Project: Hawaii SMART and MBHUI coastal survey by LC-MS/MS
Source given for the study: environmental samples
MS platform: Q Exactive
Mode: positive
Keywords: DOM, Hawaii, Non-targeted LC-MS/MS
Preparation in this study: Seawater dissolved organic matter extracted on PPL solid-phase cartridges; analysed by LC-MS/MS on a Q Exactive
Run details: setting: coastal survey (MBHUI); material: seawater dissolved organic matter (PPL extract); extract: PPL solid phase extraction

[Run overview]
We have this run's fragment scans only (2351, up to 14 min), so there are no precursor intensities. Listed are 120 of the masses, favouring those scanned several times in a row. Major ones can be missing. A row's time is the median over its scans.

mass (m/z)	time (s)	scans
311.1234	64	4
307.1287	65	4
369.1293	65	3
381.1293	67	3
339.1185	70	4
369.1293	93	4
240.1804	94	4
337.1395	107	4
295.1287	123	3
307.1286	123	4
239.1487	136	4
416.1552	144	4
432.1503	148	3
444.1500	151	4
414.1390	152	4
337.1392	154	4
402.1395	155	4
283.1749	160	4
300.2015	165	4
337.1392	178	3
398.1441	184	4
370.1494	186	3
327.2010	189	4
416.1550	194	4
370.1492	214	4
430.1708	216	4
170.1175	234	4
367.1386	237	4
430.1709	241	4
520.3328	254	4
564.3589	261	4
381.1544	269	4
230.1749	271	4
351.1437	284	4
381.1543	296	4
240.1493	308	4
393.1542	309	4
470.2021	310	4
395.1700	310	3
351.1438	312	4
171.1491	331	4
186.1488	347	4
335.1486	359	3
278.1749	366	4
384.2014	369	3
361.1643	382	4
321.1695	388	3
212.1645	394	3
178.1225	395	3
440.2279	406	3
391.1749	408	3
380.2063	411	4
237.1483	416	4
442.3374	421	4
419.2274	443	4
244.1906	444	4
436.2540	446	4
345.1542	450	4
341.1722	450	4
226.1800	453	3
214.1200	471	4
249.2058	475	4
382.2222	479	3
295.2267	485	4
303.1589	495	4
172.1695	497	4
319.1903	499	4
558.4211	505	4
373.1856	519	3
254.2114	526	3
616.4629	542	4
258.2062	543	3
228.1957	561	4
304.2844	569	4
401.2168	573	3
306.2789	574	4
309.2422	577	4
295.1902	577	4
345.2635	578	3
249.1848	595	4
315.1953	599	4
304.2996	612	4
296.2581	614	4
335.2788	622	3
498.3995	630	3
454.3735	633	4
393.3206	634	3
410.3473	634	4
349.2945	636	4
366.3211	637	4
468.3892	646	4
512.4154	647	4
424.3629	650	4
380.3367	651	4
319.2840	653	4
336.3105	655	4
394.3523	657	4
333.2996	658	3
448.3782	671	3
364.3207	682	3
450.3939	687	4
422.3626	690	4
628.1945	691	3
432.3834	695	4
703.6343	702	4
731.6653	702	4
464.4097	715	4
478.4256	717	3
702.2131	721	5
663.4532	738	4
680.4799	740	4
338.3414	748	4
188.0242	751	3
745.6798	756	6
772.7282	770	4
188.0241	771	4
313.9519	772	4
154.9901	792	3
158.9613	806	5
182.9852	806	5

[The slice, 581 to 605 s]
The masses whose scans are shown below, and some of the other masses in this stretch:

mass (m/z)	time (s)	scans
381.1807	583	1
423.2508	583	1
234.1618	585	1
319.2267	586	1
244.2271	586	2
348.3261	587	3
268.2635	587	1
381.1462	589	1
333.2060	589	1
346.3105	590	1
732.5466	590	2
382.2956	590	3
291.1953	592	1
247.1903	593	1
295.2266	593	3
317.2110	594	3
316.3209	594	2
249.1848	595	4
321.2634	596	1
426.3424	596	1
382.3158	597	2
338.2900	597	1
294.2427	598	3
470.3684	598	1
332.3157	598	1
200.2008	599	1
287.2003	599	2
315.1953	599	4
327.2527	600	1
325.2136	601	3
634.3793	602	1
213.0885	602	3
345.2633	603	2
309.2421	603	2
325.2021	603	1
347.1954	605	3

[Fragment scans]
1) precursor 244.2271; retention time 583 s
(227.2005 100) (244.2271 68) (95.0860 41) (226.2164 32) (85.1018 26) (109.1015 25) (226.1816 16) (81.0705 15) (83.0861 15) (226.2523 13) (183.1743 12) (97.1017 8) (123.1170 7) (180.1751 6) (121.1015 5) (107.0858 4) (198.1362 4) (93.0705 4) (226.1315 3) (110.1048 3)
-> [M+H]+ of C14H29NO2; a weak lead is N-lauroylethanolamine, CCCCCCCCCCCC(=O)NCCO or something close to it. Estimated probability 0.50.

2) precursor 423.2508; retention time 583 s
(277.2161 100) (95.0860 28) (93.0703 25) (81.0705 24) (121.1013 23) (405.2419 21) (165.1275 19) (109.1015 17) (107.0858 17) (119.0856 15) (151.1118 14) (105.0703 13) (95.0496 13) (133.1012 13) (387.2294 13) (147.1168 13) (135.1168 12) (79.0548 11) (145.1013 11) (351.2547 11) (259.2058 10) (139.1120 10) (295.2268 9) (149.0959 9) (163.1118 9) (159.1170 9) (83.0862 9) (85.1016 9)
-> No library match. No confident formula. Precursor loses H2O to 405.2419. By mass alone: 165.1275 C11H17O+, 121.1013 C9H13+, 95.0860 C7H11+, 93.0703 C7H9+, 81.0705 C6H9+.

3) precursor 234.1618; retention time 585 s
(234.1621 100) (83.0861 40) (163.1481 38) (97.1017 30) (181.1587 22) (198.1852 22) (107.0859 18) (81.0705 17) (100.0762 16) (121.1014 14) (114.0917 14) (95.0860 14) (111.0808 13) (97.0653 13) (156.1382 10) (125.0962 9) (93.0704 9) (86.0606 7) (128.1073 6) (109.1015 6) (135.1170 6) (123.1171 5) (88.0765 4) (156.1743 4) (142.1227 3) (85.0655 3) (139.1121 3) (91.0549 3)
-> [M+H]+ of C12H24ClNO; a weak lead is 12-chlorododecanamide, NC(=O)CCCCCCCCCCCCl or something close to it. Estimated probability 0.68.

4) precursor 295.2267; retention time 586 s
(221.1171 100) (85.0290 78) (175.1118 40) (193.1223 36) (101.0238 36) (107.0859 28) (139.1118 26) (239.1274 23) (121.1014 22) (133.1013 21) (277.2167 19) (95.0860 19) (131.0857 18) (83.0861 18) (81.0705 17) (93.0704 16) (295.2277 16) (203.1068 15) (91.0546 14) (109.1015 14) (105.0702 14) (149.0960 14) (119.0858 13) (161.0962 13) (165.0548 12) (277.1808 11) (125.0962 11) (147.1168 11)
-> The ion is C18H31O3+. A better scan would help confirm this. Estimated probability 0.98.

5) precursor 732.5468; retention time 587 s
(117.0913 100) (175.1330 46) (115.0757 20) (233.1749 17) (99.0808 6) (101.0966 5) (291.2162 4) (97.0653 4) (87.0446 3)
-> Likely PPG (12), CC(O)COC(C)COC(C)COC(C)COC(C)COC(C)COC(C)COC(C)COC(C)COC(C)COC(C)COC(C)CO (C36H74O13, [M+NH4]+). Estimated probability 0.89. Likely class: Organooxygen compounds.
Ranked candidates for C36H74O13 [M+NH4]+:
- 0.89 PPG (12), CC(O)COC(C)COC(C)COC(C)COC(C)COC(C)COC(C)COC(C)COC(C)COC(C)COC(C)COC(C)CO
- 0.11 not listed

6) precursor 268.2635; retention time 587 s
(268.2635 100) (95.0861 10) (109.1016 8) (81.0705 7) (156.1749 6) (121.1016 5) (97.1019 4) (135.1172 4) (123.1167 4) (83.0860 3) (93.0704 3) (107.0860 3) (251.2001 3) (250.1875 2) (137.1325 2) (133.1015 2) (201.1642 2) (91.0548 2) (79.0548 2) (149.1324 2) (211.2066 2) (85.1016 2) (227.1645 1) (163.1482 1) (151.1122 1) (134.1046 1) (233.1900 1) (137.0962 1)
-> Tentative composition C17H34NO+. Estimated probability 0.82.

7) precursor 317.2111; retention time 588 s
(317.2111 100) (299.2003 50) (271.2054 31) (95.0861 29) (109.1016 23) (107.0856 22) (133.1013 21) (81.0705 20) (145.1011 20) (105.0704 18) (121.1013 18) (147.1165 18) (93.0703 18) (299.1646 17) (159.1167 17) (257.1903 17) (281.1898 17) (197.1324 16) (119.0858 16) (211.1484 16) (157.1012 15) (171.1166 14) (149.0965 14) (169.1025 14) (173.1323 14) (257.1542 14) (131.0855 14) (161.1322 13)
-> The ion is C20H29O3+. Estimated probability 1.00.

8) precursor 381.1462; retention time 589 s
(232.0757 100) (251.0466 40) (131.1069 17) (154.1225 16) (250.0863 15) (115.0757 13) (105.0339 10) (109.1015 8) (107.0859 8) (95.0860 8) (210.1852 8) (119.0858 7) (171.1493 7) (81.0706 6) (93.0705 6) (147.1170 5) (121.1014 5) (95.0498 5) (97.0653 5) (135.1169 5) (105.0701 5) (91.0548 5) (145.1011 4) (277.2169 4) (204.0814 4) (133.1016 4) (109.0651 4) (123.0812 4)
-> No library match. No confident formula. By mass alone: 131.1069 C7H15O2+, 115.0757 C6H11O2+, 109.1015 C8H13+, 107.0859 C8H11+, 95.0860 C7H11+.

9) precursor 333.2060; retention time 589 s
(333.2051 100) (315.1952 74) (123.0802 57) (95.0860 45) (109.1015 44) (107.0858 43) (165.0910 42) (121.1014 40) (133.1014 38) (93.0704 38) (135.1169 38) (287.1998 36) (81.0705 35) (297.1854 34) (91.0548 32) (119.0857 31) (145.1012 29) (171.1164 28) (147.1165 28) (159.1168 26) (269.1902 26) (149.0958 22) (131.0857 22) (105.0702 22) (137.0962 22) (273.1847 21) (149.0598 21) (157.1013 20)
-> Likely formula C20H28O4 ([M+H]+, ion C20H29O4+). Estimated probability 0.80.
Ranked candidates for C20H28O4 [M+H]+:
- 0.08 pinusolidic acid, C=C1CCC2C(C)(C(=O)O)CCCC2(C)C1CCC1=CCOC1=O
- 0.04 CC1CCC2(CO)C(C(=O)O)=CCCC2C1(C)CCc1ccoc1
- 0.03 CC1=C(C=O)CC2C1(C)CCC(C)C2(C)CCC1=CC(=O)OC1O
- 0.85 not listed

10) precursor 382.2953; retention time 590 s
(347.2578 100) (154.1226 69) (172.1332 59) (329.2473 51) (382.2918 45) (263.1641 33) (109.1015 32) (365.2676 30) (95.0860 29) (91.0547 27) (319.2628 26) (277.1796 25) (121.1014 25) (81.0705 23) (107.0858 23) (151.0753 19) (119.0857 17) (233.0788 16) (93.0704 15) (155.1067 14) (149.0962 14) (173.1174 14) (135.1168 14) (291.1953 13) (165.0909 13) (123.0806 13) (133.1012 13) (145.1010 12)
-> The ion is C22H40NO4+. Estimated probability 1.00.

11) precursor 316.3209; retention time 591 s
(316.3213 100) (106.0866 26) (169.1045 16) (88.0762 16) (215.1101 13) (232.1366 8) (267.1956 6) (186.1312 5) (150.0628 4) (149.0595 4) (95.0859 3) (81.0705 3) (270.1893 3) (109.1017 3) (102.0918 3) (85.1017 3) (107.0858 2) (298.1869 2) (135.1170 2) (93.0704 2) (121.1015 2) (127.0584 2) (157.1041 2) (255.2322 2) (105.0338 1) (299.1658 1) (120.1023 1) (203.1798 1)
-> The ion is C19H42NO2+.

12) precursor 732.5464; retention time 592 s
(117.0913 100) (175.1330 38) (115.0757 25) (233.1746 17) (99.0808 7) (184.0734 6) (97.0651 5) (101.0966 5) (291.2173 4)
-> Likely PPG (12), CC(O)COC(C)COC(C)COC(C)COC(C)COC(C)COC(C)COC(C)COC(C)COC(C)COC(C)COC(C)CO (C36H74O13, [M+NH4]+). Estimated probability 0.89.
Ranked candidates for C36H74O13 [M+NH4]+:
- 0.89 PPG (12), CC(O)COC(C)COC(C)COC(C)COC(C)COC(C)COC(C)COC(C)COC(C)COC(C)COC(C)COC(C)CO
- 0.11 not listed

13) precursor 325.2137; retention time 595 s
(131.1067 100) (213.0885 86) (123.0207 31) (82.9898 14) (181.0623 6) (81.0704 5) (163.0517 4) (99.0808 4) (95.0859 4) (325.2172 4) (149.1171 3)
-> Tentative composition C15H34O5P+. Estimated probability 0.78.

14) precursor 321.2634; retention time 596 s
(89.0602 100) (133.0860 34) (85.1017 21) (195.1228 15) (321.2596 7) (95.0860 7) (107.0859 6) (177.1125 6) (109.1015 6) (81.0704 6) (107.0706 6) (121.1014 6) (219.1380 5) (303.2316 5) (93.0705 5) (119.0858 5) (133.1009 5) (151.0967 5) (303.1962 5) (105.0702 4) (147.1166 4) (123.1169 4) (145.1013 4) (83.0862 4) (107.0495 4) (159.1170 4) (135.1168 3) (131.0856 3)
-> [M+H]+ of C17H36O5; a weak lead is 2-[2-[2-(2-nonoxyethoxy)ethoxy]ethoxy]ethanol, CCCCCCCCCOCCOCCOCCOCCO or something close to it. Estimated probability 0.50. Likely class: Organooxygen compounds.
Ranked candidates for C17H36O5 [M+H]+:
- 0.20 2-[2-[2-(2-nonoxyethoxy)ethoxy]ethoxy]ethanol, CCCCCCCCCOCCOCCOCCOCCO
- 0.80 not listed

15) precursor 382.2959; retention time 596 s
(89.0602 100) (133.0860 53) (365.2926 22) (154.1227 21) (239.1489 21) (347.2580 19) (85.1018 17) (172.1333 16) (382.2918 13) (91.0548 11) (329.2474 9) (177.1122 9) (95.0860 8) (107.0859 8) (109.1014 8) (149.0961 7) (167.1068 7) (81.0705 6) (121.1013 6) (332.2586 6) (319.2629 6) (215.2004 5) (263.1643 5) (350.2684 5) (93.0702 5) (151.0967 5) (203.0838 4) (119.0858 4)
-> Tentative composition C22H40NO4+. A better scan would help confirm this. Estimated probability 0.86.

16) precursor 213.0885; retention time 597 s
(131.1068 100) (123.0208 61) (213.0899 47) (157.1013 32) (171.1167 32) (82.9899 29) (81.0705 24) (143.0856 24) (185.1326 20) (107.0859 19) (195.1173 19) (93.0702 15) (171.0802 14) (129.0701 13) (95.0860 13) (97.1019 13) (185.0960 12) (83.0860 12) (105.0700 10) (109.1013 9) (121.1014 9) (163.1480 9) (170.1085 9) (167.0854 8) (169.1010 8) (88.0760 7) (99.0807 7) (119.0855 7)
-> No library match. No confident formula. By mass alone: 157.1013 C12H13+, 143.0856 C11H11+, 131.1068 C7H15O2+, 107.0859 C8H11+, 81.0705 C6H9+.

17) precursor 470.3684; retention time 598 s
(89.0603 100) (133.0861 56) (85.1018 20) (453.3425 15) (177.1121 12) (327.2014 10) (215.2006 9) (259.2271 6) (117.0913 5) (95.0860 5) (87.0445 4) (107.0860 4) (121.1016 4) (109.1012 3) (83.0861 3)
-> [M+NH4]+ of C23H48O8; best candidate, uncertain: CCCCCCCCCOCCOCCOCCOCCOCCOCCOCCO. Estimated probability 0.61.
Ranked candidates for C23H48O8 [M+NH4]+:
- 0.61 CCCCCCCCCOCCOCCOCCOCCOCCOCCOCCO
- 0.39 not listed

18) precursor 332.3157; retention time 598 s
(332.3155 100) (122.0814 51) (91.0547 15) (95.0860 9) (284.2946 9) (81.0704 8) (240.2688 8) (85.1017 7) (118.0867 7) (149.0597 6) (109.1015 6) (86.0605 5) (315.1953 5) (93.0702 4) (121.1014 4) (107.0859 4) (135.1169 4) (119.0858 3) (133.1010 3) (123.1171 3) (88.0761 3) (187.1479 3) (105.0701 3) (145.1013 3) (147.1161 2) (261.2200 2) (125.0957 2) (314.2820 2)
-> Tentative composition C19H42NO3+. A better scan would help confirm this. Estimated probability 0.69.

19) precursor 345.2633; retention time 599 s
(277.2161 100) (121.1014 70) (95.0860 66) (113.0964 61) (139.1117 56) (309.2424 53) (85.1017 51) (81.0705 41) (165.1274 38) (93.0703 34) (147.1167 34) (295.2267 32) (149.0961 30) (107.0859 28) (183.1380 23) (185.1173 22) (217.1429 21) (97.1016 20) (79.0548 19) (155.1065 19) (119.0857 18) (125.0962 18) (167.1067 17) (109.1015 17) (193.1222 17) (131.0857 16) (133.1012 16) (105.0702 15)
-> Tentatively the lipid FA 18:1;O3 methyl ester (C19H36O5, [M+H]+). Estimated probability 0.54.

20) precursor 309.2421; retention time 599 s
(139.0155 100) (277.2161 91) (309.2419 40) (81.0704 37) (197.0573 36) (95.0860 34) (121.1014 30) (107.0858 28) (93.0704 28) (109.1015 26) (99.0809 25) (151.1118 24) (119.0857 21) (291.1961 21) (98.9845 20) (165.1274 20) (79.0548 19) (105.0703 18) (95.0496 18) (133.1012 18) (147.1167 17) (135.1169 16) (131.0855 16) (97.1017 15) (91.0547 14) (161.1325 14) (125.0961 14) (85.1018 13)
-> Comes out with scan 19, and the two masses fit one molecule, C19H36O5, as [M+H]+ there and [M+H-2H2O]+ here. So this ion is probably C19H33O3+.

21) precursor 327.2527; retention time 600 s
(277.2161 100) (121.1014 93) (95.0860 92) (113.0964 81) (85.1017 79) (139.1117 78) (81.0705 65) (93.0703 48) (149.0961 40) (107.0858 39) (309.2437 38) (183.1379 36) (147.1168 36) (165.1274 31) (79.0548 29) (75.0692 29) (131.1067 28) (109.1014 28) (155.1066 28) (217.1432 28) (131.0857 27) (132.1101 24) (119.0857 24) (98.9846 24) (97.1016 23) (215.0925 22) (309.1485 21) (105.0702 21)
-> Likely formula C19H34O4 ([M+H]+, ion C19H35O4+). Estimated probability 0.94. Likely class: Fatty Acyls.

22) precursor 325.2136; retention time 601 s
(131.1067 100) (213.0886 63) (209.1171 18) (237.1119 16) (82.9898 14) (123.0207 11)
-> Tentative composition C15H34O5P+. Estimated probability 0.78.

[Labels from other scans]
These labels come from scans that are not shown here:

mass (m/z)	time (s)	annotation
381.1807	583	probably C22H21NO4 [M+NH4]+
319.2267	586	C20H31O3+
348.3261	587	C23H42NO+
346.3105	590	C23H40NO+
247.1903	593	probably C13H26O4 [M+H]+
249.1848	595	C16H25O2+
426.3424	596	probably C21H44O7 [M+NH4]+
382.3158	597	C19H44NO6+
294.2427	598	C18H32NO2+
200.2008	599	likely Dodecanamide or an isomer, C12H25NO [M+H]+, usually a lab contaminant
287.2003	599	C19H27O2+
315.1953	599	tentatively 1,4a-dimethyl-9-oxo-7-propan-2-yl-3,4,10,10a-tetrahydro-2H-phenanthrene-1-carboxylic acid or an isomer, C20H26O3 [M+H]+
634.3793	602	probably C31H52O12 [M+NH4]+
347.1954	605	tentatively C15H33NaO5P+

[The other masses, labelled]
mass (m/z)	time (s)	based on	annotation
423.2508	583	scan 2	unlabelled
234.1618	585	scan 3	tentatively 12-chlorododecanamide or an isomer, C12H24ClNO [M+H]+
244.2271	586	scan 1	tentatively N-lauroylethanolamine or an isomer, C14H29NO2 [M+H]+, though it lies in a PEG-type series
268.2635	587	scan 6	tentatively C17H34NO+
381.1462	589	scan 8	unlabelled
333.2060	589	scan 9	probably C20H28O4 [M+H]+
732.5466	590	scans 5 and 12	likely PPG (12), C36H74O13 [M+NH4]+, usually a lab contaminant
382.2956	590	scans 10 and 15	C22H40NO4+
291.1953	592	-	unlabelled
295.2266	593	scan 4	probably C18H31O3+
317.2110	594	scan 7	C20H29O3+
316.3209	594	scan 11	probably C19H42NO2+
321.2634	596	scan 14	tentatively 2-[2-[2-(2-nonoxyethoxy)ethoxy]ethoxy]ethanol or an isomer, C17H36O5 [M+H]+, usually a lab contaminant
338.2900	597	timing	probably [M+NH4]+ of the molecule that gives 321.2634 (C17H36O5), usually a lab contaminant
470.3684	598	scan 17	tentatively CCCCCCCCCOCCOCCOCCOCCOCCOCCOCCO, C23H48O8 [M+NH4]+, usually a lab contaminant
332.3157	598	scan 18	tentatively C19H42NO3+
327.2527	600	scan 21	probably C19H34O4 [M+H]+
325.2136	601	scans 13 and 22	tentatively C15H34O5P+
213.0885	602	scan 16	unlabelled
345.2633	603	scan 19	tentatively FA 18:1;O3 methyl ester, C19H36O5 [M+H]+
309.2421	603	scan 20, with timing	probably [M+H-2H2O]+ of the molecule that gives 345.2633 (tentatively FA 18:1;O3 methyl ester)
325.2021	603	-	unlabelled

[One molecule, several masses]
- At 596 s, 2 masses probably come from one molecule, tentatively 2-[2-[2-(2-nonoxyethoxy)ethoxy]ethoxy]ethanol or an isomer (C17H36O5), usually a lab contaminant: 321.2634 [M+H]+ and 338.2900 [M+NH4]+.
- At 603 s, 2 masses probably come from one molecule, tentatively FA 18:1;O3 methyl ester (C19H36O5): 345.2633 [M+H]+ and 309.2421 [M+H-2H2O]+.